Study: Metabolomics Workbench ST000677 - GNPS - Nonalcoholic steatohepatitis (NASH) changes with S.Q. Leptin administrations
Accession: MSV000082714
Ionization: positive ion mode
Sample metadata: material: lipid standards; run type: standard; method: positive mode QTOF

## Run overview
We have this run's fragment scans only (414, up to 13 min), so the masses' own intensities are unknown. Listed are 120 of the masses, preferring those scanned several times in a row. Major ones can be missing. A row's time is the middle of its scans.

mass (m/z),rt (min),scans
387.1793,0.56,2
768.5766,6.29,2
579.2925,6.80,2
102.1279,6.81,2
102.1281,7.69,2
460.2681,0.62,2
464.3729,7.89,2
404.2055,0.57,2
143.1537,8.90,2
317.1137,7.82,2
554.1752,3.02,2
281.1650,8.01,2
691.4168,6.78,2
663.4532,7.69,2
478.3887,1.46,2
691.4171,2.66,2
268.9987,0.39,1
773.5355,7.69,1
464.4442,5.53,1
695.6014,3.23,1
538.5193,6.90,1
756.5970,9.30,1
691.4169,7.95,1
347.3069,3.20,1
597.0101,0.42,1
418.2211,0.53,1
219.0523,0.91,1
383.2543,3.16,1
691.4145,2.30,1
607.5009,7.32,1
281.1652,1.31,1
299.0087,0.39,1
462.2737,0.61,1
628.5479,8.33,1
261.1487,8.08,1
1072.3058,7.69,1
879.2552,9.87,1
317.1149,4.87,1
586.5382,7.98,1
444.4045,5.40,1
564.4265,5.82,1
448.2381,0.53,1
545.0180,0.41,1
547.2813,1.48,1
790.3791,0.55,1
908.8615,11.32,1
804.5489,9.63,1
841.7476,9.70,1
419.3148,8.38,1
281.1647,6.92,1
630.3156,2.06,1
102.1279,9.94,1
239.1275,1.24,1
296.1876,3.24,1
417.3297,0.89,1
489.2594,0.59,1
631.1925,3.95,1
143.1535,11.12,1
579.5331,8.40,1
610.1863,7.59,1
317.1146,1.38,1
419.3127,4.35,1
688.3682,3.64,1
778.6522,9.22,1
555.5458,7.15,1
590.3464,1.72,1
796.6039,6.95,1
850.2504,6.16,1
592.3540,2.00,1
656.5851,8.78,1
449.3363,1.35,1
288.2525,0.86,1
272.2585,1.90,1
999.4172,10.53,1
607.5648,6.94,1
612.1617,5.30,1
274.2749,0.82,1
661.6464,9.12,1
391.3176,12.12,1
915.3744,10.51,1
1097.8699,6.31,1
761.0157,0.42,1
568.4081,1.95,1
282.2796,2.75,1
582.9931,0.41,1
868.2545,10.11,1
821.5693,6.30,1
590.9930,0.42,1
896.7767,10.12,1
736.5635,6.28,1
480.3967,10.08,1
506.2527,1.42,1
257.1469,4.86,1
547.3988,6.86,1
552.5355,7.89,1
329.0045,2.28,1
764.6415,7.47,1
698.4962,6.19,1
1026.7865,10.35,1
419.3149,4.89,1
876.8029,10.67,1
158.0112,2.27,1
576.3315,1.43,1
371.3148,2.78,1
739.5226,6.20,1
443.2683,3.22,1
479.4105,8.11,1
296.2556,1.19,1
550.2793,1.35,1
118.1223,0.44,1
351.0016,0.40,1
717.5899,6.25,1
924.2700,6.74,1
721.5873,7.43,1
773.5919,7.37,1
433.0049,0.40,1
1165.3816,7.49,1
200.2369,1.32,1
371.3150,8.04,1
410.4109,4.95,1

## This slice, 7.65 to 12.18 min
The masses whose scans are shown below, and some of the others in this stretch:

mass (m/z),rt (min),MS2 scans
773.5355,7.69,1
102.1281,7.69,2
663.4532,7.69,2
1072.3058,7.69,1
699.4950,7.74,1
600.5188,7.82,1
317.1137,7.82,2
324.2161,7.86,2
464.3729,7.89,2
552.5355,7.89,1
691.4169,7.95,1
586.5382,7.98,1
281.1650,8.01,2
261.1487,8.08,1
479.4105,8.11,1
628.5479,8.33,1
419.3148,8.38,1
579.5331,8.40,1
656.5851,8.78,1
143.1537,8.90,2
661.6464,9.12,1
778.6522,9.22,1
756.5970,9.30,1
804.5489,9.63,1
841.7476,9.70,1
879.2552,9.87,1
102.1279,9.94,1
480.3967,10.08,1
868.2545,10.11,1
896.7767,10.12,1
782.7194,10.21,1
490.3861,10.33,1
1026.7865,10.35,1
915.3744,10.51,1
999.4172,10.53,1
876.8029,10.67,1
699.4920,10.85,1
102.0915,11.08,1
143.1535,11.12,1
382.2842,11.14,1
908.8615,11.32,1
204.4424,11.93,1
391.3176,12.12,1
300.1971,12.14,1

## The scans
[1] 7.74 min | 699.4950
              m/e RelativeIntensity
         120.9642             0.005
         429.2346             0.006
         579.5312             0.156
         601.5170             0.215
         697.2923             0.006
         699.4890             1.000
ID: Ion C37H73NaO8P+, likely [M+Na]+ of C37H73O8P; structure open. Estimated probability 0.99. Class: Glycerophospholipids.
Peak assignments: 579.5312 = C35H72NaO4+; 601.5170 = C37H70NaO4+ loss of H3PO4; 699.4890 = C37H73NaO8P+ precursor

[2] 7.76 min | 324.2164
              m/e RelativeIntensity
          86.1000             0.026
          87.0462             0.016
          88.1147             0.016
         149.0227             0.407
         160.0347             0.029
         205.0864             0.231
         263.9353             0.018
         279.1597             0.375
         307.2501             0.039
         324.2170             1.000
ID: Ion formula probably C18H30NO4+. The call may need more than this one scan. Estimated probability 0.79.
Chance of each structure for C18H26O4 [M+NH4]+: Dipentyl phthalate, CCCCCOC(=O)c1ccccc1C(=O)OCCCCC, p=0.28; something else, p=0.72
Peak assignments: 149.0227 = C8H5O3+; 279.1597 = C16H23O4+ loss of C2H7N; 324.2170 = C18H30NO4+ precursor

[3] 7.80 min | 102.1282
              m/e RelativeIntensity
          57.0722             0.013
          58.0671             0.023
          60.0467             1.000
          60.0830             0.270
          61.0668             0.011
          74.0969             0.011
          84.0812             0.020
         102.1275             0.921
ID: Ion formula probably C6H16N+.

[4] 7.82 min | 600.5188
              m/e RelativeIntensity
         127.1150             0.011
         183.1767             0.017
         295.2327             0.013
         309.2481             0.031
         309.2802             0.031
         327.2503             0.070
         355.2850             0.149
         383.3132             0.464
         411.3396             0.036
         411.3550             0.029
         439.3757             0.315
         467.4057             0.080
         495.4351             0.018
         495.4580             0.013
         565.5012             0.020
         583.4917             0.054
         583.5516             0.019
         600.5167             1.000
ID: Level 3: TG 32:0 | C35H66O6 | [M+NH4]+.
Peak assignments: 309.2802 = C20H37O2+; 355.2850 = C21H39O4+; 383.3132 = C23H43O4+; 439.3757 = C27H51O4+; 583.4917 = C35H67O6+ loss of NH3; 600.5167 = C35H70NO6+ precursor

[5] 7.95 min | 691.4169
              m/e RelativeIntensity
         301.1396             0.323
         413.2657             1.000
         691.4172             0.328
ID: Composition C40H60NaO8+; not identified further. Estimated probability 0.93.
Peak assignments: 301.1396 = C16H22NaO4+; 691.4172 = C40H60NaO8+ precursor

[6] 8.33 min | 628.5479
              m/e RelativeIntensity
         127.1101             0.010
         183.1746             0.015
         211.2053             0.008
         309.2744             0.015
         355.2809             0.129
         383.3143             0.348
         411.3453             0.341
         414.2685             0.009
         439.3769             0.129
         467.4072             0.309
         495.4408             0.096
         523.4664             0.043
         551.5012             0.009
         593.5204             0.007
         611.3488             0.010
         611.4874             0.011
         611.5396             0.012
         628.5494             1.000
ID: [M+NH4]+ of TG 34:0, C37H70O6 (rule-based lipid annotation).
Peak assignments: 183.1746 = C12H23O+; 383.3143 = C23H43O4+; 411.3453 = C25H47O4+; 439.3769 = C27H51O4+; 467.4072 = C29H55O4+; 495.4408 = C31H59O4+; 628.5494 = C37H74NO6+ precursor

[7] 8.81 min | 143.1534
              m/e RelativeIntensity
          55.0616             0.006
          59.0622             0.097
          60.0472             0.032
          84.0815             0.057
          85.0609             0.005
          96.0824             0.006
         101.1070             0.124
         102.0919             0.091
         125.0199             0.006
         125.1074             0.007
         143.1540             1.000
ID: Ion C8H19N2+, likely [M+H]+ of C8H18N2; structure open.

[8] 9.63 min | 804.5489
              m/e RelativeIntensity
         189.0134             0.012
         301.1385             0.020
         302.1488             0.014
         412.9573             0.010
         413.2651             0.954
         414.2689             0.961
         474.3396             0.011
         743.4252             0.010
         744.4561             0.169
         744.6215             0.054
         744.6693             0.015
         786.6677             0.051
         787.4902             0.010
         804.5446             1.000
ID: Ion formula probably C48H76NaO8+. The selected precursor is its M+1 isotope peak.

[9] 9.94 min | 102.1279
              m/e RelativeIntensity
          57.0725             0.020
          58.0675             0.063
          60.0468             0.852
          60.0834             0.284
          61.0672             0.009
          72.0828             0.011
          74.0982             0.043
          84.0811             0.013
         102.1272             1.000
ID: Ion formula probably C6H16N+.

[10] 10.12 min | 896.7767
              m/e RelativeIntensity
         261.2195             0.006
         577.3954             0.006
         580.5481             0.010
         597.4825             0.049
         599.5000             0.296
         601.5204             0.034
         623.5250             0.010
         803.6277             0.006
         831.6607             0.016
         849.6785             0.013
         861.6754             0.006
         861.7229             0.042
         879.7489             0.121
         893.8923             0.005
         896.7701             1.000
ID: Ion C57H102NO6+, likely [M+NH4]+ of C57H98O6; structure open. Estimated probability 0.96. Class: Glycerolipids.
Peak assignments: 599.5000 = C39H67O4+; 601.5204 = C39H69O4+; 896.7701 = C57H102NO6+ precursor

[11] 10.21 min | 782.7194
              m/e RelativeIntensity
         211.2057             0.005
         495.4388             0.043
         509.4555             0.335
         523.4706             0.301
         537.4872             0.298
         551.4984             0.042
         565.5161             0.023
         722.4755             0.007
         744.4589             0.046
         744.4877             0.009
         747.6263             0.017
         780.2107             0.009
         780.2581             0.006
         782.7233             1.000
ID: Lipid: TG 45:0 (C48H92O6, [M+NH4]+).
Peak assignments: 495.4388 = C31H59O4+; 509.4555 = C32H61O4+; 523.4706 = C33H63O4+; 537.4872 = C34H65O4+; 565.5161 = C36H69O4+; 782.7233 = C48H96NO6+ precursor

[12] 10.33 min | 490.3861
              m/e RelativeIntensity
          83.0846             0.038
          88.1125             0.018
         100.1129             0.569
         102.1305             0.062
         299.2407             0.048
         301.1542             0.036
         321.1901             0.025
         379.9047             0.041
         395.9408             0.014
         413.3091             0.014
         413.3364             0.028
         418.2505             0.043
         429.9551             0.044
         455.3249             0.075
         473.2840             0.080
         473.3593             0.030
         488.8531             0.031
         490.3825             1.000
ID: Low-mass fragments fit 100.1129 C6H14N+, 83.0846 C6H11+. No formula scored well. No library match.

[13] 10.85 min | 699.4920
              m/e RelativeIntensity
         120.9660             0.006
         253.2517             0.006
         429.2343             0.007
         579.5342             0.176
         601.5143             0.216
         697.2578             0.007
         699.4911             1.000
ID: Ion C37H73NaO8P+, likely [M+Na]+ of C37H73O8P; structure open. Estimated probability 0.80. Class: Glycerophospholipids.
Peak assignments: 579.5342 = C35H72NaO4+; 601.5143 = C37H70NaO4+ loss of H3PO4; 699.4911 = C37H73NaO8P+ precursor

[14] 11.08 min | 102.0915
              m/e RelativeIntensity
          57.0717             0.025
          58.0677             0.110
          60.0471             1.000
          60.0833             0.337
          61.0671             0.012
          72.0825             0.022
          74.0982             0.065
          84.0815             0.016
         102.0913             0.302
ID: Ion formula probably C5H12NO+.

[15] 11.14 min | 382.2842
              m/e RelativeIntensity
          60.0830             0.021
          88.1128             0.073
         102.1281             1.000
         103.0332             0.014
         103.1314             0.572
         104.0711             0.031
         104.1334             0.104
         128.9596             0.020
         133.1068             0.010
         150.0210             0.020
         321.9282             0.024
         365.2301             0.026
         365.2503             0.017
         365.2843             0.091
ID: Low-mass fragments fit 102.1281 C6H16N+, 88.1128 C5H14N+. No formula scored well. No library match.

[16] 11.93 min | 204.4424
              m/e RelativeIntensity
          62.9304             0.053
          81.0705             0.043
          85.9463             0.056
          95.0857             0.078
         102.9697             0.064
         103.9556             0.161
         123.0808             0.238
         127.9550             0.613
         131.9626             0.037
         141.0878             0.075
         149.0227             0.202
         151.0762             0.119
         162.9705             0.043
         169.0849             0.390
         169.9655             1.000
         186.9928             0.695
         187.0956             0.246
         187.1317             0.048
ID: No formula scored well. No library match.

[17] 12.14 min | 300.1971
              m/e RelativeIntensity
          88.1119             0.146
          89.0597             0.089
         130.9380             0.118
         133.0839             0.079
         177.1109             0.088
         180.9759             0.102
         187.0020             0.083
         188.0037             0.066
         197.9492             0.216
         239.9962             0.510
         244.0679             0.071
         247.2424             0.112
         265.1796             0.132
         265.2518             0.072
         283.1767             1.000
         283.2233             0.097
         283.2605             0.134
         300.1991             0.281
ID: Low-mass fragments fit 89.0597 C4H9O2+, 88.1119 C5H14N+. No formula scored well. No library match.

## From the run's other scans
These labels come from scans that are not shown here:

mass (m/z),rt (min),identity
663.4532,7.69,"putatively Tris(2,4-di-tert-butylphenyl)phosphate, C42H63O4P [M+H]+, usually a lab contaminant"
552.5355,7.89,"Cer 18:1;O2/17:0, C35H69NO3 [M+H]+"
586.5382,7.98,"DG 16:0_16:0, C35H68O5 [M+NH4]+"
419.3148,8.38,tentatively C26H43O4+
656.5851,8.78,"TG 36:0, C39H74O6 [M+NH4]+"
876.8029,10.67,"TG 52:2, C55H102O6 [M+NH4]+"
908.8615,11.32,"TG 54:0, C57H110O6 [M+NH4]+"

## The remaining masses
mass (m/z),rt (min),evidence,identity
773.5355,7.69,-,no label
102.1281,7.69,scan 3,tentatively C6H16N+
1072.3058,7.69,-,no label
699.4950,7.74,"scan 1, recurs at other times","probably C37H73O8P [M+Na]+ (perhaps background, or a peak's tail)"
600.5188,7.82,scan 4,"TG 32:0, C35H66O6 [M+NH4]+"
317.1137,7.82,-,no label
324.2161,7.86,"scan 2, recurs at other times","tentatively C18H30NO4+ (perhaps background, or a peak's tail)"
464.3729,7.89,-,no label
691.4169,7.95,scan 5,C40H60NaO8+
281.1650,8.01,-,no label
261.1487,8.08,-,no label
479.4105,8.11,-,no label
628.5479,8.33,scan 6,"TG 34:0, C37H70O6 [M+NH4]+"
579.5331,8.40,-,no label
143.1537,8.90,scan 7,probably C8H18N2 [M+H]+
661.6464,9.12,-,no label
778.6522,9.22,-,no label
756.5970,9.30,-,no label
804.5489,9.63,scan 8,perhaps an isotope peak of C48H76NaO8+
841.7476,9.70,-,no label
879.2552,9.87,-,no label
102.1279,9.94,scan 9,tentatively C6H16N+
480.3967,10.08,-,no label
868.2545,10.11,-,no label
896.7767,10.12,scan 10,probably C57H98O6 [M+NH4]+
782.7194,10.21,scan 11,"TG 45:0, C48H92O6 [M+NH4]+"
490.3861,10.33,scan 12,no label
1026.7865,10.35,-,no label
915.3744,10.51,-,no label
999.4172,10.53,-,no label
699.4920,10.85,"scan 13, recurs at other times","probably C37H73O8P [M+Na]+ (perhaps background, or a peak's tail)"
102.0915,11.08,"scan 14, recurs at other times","tentatively C5H12NO+ (perhaps background, or a peak's tail)"
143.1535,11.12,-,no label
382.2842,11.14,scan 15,no label
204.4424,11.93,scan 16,no label
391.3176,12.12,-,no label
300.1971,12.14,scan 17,no label